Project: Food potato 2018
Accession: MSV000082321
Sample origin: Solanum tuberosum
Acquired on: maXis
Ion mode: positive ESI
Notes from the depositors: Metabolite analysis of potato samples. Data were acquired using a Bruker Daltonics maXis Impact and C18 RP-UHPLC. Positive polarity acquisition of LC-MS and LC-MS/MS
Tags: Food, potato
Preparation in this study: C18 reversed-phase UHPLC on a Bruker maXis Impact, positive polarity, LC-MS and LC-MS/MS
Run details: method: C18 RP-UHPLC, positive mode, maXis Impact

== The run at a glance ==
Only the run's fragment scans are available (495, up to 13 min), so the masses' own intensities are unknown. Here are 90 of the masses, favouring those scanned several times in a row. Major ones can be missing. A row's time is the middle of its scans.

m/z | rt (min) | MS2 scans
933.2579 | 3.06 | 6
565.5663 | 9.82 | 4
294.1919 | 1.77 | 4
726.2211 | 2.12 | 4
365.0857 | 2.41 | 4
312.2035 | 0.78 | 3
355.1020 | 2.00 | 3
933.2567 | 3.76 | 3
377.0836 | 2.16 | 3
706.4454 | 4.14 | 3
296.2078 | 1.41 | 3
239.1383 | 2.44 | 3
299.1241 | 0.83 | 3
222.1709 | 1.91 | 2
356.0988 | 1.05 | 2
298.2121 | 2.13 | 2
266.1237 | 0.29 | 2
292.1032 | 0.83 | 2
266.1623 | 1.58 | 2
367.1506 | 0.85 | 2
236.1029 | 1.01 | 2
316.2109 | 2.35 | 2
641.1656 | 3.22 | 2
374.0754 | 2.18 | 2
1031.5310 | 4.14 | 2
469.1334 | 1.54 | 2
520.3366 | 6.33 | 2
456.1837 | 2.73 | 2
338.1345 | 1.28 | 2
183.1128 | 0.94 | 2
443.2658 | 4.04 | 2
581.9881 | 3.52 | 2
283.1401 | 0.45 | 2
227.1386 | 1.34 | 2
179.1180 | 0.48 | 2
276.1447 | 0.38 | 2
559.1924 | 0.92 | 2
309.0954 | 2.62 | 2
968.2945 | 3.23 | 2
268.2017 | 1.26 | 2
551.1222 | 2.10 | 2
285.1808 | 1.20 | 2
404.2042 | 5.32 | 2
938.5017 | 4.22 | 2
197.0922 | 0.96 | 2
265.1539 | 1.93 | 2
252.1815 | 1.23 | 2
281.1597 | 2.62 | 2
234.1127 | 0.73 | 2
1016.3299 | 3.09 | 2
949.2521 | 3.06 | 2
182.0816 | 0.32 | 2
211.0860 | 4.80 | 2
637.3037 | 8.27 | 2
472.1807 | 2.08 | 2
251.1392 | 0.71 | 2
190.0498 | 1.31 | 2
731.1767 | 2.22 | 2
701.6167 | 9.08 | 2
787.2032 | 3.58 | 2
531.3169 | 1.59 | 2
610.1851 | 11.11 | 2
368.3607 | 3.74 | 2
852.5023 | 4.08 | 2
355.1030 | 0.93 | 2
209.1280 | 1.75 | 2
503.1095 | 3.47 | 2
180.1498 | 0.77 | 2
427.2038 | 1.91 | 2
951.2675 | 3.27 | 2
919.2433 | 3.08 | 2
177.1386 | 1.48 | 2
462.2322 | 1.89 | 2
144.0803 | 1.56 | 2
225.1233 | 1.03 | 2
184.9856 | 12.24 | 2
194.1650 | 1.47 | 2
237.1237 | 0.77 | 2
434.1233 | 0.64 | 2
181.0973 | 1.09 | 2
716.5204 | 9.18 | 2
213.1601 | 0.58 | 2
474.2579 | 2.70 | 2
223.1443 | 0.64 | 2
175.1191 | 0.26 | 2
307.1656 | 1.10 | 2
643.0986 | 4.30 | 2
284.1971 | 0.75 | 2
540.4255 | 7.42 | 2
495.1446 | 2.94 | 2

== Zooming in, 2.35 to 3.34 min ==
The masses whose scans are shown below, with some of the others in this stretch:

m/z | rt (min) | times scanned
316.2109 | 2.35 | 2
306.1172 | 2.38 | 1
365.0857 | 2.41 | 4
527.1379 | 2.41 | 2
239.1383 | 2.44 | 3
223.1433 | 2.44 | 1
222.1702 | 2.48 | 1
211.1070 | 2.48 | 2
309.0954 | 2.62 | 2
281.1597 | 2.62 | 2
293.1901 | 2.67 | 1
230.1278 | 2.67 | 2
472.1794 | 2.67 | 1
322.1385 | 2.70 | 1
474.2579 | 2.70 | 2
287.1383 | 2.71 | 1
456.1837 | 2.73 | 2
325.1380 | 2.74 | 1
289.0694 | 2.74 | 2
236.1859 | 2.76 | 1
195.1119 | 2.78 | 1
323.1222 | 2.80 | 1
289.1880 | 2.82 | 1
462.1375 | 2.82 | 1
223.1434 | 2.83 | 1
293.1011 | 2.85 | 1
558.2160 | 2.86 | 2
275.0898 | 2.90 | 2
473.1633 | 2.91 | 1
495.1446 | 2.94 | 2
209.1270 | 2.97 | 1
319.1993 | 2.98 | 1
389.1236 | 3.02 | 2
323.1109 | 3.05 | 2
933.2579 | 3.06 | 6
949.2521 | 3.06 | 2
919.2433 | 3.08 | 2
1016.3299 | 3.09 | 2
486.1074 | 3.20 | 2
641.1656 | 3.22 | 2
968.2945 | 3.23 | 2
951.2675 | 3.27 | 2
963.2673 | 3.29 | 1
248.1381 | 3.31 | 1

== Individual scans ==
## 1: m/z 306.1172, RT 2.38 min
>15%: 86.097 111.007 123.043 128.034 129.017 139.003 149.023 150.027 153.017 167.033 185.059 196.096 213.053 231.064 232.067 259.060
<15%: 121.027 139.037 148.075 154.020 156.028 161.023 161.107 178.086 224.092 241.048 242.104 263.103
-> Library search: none. No formula scored well. Small ions: 86.097 C5H12N+. Often a marker: 86.097 (leucine or isoleucine immonium); isomers are possible.

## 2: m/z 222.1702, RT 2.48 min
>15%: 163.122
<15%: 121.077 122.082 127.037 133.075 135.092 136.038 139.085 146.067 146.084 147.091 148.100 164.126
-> Likely formula C11H19N5 ([M+H]+, ion C11H20N5+).
Peak assignments:
- 163.122 C10H15N2+
- 147.091 C9H11N2+
- 135.092 C8H11N2+
- 133.075 C8H9N2+
- 121.077 C7H9N2+

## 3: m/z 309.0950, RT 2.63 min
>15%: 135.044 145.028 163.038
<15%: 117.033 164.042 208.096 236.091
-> The ion is C15H17O7+. Likely class: Cinnamic acids and derivatives.
Peak assignments:
- 163.038 C9H7O3+
- 145.028 C9H5O2+
- 135.044 C8H7O2+
- 117.033 C8H5O+

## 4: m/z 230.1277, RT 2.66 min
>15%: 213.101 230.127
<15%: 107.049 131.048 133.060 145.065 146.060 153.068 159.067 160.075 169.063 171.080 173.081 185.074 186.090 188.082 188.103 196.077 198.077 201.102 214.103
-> The ion is C13H16N3O+.
Peak assignments:
- 230.127 precursor
- 213.101 C13H13N2O+
- 201.102 C12H13N2O+
- 188.082 C10H10N3O+
- 186.090 C12H12NO+
- 171.080 C12H11O+
- 160.075 C10H10NO+
- 153.068 C12H9+
- 146.060 C9H8NO+
- 145.065 C10H9O+
- 131.048 C9H7O+
- 107.049 C7H7O+

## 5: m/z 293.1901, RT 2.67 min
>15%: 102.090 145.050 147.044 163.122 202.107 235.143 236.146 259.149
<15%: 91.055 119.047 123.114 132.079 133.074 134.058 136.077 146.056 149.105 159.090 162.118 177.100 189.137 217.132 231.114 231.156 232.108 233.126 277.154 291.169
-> Ion formula probably C21H25O+. Possibly formed in the source. Much of the strong signal is not assigned to this ion.

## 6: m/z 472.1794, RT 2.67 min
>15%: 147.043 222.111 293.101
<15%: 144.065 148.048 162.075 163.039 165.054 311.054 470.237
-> The ion is C21H30NO11+.
Peak assignments:
- 293.101 C15H17O6+
- 222.111 C12H16NO3+
- 165.054 C9H9O3+
- 163.039 C9H7O3+
- 162.075 C6H12NO4+
- 147.043 C9H7O2+
- 144.065 C6H10NO3+

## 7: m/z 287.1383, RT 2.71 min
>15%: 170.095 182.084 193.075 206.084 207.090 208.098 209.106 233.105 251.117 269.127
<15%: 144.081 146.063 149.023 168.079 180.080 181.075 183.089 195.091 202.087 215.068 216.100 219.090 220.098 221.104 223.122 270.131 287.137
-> Likely formula C16H18N2O3 ([M+H]+, ion C16H19N2O3+). Likely class: Harmala alkaloids.
Peak assignments:
- 287.137 precursor
- 269.127 C16H17N2O2+
- 251.117 C16H15N2O+
- 233.105 C16H13N2+
- 223.122 C15H15N2+
- 220.098 C12H14NO3+
- 219.090 C15H11N2+
- 216.100 C13H14NO2+
- 215.068 C13H11O3+
- 209.106 C14H13N2+
- 208.098 C11H14NO3+
- 207.090 C14H11N2+
- 202.087 C12H12NO2+
- 195.091 C13H11N2+
- 193.075 C13H9N2+
- 181.075 C12H9N2+
- 180.080 C13H10N+
- 170.095 C12H12N+
- 168.079 C12H10N+
- 149.023 C8H5O3+
- 144.081 C10H10N+
Ranked candidates for C16H18N2O3 [M+H]+:
- 5-(9H-pyrido[3,4-b]indol-1-yl)pentane-1,2,5-triol, OCC(O)CCC(O)c1nccc2c1[nH]c1ccccc12 (in silico): 0.07
- CC(C(O)CO)C(O)c1nccc2c1[nH]c1ccccc12 (in silico): 0.05
- OCC(O)C(O)CCc1nccc2c1[nH]c1ccccc12 (in silico): 0.03
- not listed: 0.85

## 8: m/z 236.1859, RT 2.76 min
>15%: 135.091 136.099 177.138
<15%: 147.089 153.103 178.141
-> Likely formula C12H21N5 ([M+H]+, ion C12H22N5+).
Peak assignments:
- 177.138 C11H17N2+
- 135.091 C8H11N2+

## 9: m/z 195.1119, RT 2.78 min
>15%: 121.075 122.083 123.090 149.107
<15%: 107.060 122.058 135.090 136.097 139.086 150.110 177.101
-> Likely formula C10H14N2O2 ([M+H]+, ion C10H15N2O2+). Likely class: Diazines.
Peak assignments:
- 177.101 C10H13N2O+
- 149.107 C9H13N2+
- 139.086 C7H11N2O+
- 135.090 C8H11N2+
- 123.090 C7H11N2+
- 122.058 C7H8NO+
- 121.075 C7H9N2+
- 107.060 C6H7N2+
Ranked candidates for C10H14N2O2 [M+H]+:
- 4-(5,6-dimethylpyrazin-2-yl)butanoic acid, Cc1ncc(CCCC(=O)O)nc1C: 0.10
- Cc1cnc(C)c(CCCC(=O)O)n1 (in silico): 0.07
- Cc1cnc(CCCC(=O)O)c(C)n1 (in silico): 0.04
- not listed: 0.79

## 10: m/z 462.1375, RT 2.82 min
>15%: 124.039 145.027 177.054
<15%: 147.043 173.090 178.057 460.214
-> Likely formula C22H23NO10 ([M+H]+, ion C22H24NO10+). Likely class: Cinnamic acids and derivatives.
Peak assignments:
- 177.054 C10H9O3+
- 147.043 C9H7O2+
- 145.027 C9H5O2+
- 124.039 C6H6NO2+
Ranked candidates for C22H23NO10 [M+H]+:
- COc1cc(C=CC(=O)OCC2OC(OC(=O)c3cccnc3)C(O)C(O)C2O)ccc1O (in silico): 0.10
- COc1cc(C=CC(=O)OCC2OC([n+]3cccc(C(=O)[O-])c3)C(O)C(O)C2O)ccc1O (in silico): 0.06
- not listed: 0.84

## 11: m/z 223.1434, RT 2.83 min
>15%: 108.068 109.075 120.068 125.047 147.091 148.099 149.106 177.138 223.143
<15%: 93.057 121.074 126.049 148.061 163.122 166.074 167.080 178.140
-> The ion is C12H19N2O2+. Likely class: Carboxylic acids and derivatives.
Peak assignments:
- 223.143 precursor
- 177.138 C11H17N2+
- 167.080 C8H11N2O2+
- 163.122 C10H15N2+
- 149.106 C9H13N2+
- 147.091 C9H11N2+
- 121.074 C7H9N2+
- 109.075 C6H9N2+

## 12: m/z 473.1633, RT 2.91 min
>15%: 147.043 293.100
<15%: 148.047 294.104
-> Likely formula C21H28O12 ([M+H]+, ion C21H29O12+).
Peak assignments:
- 293.100 C15H17O6+
- 147.043 C9H7O2+
Ranked candidates for C21H28O12 [M+H]+:
- CC1OC(OCC2OC(O)C(O)C(O)C2O)C(O)C(O)C1OC(=O)C=Cc1ccc(O)cc1 (in silico): 0.10
- CC1OC(OCC2OC(O)C(O)C(O)C2O)C(OC(=O)C=Cc2ccc(O)cc2)C(O)C1O (in silico): 0.05
- not listed: 0.85

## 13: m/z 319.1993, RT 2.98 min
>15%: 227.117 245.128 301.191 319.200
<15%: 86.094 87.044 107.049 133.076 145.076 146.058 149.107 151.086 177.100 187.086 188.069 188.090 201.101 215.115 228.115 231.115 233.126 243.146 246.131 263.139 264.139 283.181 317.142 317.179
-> Likely formula C18H26N2O3 ([M+H]+, ion C18H27N2O3+).
Peak assignments:
- 319.200 precursor
- 301.191 C18H25N2O2+
- 283.181 C18H23N2O+
- 263.139 C14H19N2O3+
- 245.128 C14H17N2O2+
- 243.146 C15H19N2O+
- 233.126 C13H17N2O2+
- 215.115 C13H15N2O+
- 201.101 C12H13N2O+
- 188.069 C11H10NO2+
- 187.086 C11H11N2O+
- 151.086 C8H11N2O+
- 149.107 C9H13N2+
- 146.058 C9H8NO+
- 145.076 C9H9N2+
- 133.076 C8H9N2+
- 107.049 C7H7O+
- 87.044 C4H7O2+

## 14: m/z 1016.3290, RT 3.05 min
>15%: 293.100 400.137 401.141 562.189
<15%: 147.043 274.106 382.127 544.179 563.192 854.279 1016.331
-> Ion formula probably C48H58NO23+. Likely class: Flavonoids.
Peak assignments:
- 1016.331 precursor
- 854.279 C42H48NO18+
- 382.127 C21H20NO6+
- 293.100 C15H17O6+
- 274.106 C15H16NO4+
- 147.043 C9H7O2+

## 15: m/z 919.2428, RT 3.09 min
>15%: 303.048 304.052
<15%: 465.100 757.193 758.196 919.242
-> [M]+ of C42H47O23; probably Delphinidin-3-coumaroyl rutinoside-5-glucoside, CC1OC(OCC2OC(Oc3cc4c(OC5OC(CO)C(O)C(O)C5O)cc(O)cc4[o+]c3-c3cc(O)c(O)c(O)c3)C(O)C(O)C2O)C(O)C(O)C1OC(=O)C=Cc1ccc(O)cc1 or a near isomer. Likely class: Flavonoids. This scan alone may not settle the call.
Peak assignments:
- 919.242 precursor
- 757.193 C36H37O18+
- 303.048 C15H11O7+
Ranked candidates for C42H47O23 [M]+:
- Delphinidin-3-coumaroyl rutinoside-5-glucoside, CC1OC(OCC2OC(Oc3cc4c(OC5OC(CO)C(O)C(O)C5O)cc(O)cc4[o+]c3-c3cc(O)c(O)c(O)c3)C(O)C(O)C2O)C(O)C(O)C1OC(=O)C=Cc1ccc(O)cc1: 0.48
- CC1OC(OCC2OC(Oc3cc4c(OC5OC(CO)C(O)C(O)C5O)cc(O)cc4[o+]c3-c3cc(O)c(O)c(O)c3)C(O)C(O)C2O)C(O)C(OC(=O)C=Cc2ccc(O)cc2)C1O: 0.04
- not listed: 0.48

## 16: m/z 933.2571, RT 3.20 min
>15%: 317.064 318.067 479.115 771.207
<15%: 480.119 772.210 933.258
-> [M]+, C43H49O23, COc1cc(-c2[o+]c3cc(O)cc(OC4OC(CO)C(O)C(O)C4O)c3cc2OC2OC(COC3OC(C)C(OC(=O)C=Cc4ccc(O)cc4)C(O)C3O)C(O)C(O)C2O)cc(O)c1O, Petunidin-3-coumaroyl rutinoside-5-glucoside [level 2] Stereochemistry is not determined. Compound class: Flavonoids.
Peak assignments:
- 933.258 precursor
- 317.064 C16H13O7+

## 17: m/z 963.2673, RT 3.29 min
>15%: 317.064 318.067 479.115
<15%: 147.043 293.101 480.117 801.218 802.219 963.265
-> [M]+ of C44H51O24; a weak lead is COc1cc(C=CC(=O)OC2C(C)OC(OCC3OC(Oc4cc5c(OC6OC(CO)C(O)C(O)C6O)cc(O)cc5[o+]c4-c4cc(O)c(O)c(OC)c4)C(O)C(O)C3O)C(O)C2O)ccc1O or something close to it. Likely class: Flavonoids. This scan alone may not settle the call.
Peak assignments:
- 963.265 precursor
- 801.218 C38H41O19+
- 317.064 C16H13O7+
- 293.101 C15H17O6+
- 147.043 C9H7O2+
Ranked candidates for C44H51O24 [M]+:
- COc1cc(C=CC(=O)OC2C(C)OC(OCC3OC(Oc4cc5c(OC6OC(CO)C(O)C(O)C6O)cc(O)cc5[o+]c4-c4cc(O)c(O)c(OC)c4)C(O)C(O)C3O)C(O)C2O)ccc1O: 0.27
- COc1ccc(C=CC(=O)OC2C(C)OC(OCC3OC(Oc4cc5c(OC6OC(CO)C(O)C(O)C6O)cc(O)cc5[o+]c4-c4cc(O)c(O)c(OC)c4)C(O)C(O)C3O)C(O)C2O)cc1O: 0.03
- COc1cc(C=CC(=O)OC2C(O)C(C)OC(OC3C(CO)OC(Oc4cc5c(OC6OC(CO)C(O)C(O)C6O)cc(O)cc5[o+]c4-c4cc(O)c(O)c(OC)c4)C(O)C3O)C2O)ccc1O: 0.03
- not listed: 0.67

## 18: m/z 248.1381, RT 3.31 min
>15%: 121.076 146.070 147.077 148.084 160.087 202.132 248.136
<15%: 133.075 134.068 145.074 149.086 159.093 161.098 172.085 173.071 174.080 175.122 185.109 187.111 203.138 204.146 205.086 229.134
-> Likely formula C13H17N3O2 ([M+H]+, ion C13H18N3O2+).
Peak assignments:
- 248.136 precursor
- 202.132 C12H16N3+
- 185.109 C12H13N2+
- 175.122 C11H15N2+
- 173.071 C10H9N2O+
- 172.085 C10H10N3+
- 160.087 C9H10N3+
- 159.093 C10H11N2+
- 146.070 C8H8N3+
- 145.074 C9H9N2+
- 133.075 C8H9N2+
- 121.076 C7H9N2+

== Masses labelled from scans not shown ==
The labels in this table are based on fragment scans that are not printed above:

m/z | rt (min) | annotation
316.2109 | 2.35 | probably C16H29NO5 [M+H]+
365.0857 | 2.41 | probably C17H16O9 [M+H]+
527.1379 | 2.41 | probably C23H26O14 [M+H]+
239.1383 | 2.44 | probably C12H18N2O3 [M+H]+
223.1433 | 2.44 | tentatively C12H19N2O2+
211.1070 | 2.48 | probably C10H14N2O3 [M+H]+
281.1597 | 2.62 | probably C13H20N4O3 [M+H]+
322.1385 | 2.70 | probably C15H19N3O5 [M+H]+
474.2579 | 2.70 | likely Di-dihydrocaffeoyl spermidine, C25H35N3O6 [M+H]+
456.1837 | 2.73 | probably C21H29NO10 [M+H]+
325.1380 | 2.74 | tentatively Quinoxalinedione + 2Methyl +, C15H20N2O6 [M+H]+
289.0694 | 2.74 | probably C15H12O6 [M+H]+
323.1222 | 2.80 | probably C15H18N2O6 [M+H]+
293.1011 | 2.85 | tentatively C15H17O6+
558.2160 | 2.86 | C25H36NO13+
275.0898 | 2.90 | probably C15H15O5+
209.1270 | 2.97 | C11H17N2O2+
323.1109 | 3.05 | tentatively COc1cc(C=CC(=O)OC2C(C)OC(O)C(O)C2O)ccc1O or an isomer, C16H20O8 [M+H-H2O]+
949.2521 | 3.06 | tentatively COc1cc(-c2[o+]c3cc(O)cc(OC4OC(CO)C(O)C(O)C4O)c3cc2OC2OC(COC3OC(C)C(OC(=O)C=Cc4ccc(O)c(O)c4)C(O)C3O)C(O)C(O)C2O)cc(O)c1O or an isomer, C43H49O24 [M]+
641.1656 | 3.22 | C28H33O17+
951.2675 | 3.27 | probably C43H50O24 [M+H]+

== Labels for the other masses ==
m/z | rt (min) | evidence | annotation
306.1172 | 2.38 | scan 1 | no label
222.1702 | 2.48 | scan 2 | probably C11H19N5 [M+H]+
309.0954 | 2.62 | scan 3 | C15H17O7+
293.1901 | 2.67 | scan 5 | tentatively C21H25O+ (the spectrum may be mixed)
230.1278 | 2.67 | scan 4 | C13H16N3O+
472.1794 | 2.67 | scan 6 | C21H30NO11+
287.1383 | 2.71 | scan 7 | probably C16H18N2O3 [M+H]+
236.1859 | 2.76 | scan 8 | probably C12H21N5 [M+H]+
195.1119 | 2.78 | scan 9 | probably C10H14N2O2 [M+H]+
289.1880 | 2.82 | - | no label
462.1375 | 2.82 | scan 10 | probably C22H23NO10 [M+H]+
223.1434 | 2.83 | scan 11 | C12H19N2O2+
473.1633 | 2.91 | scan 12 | probably C21H28O12 [M+H]+
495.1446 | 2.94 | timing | probably [M+Na]+ of the molecule that gives 473.1633 (C21H28O12)
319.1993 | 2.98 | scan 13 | probably C18H26N2O3 [M+H]+
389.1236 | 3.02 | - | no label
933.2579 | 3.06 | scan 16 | putatively Petunidin-3-coumaroyl rutinoside-5-glucoside or an isomer, C43H49O23 [M]+
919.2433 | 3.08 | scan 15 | likely Delphinidin-3-coumaroyl rutinoside-5-glucoside or an isomer, C42H47O23 [M]+
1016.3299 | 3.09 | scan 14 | tentatively C48H58NO23+
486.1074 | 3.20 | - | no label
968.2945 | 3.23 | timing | probably [M+NH4]+ of the molecule that gives 951.2675 (C43H50O24)
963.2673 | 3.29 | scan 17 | tentatively COc1cc(C=CC(=O)OC2C(C)OC(OCC3OC(Oc4cc5c(OC6OC(CO)C(O)C(O)C6O)cc(O)cc5[o+]c4-c4cc(O)c(O)c(OC)c4)C(O)C(O)C3O)C(O)C2O)ccc1O or an isomer, C44H51O24 [M]+
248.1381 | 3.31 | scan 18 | probably C13H17N3O2 [M+H]+

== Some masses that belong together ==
- At 2.91 min, 2 masses probably come from one molecule, C21H28O12: 473.1633 [M+H]+ and 495.1446 [M+Na]+.
- At 3.27 min, 2 masses probably come from one molecule, C43H50O24: 951.2675 [M+H]+ and 968.2945 [M+NH4]+.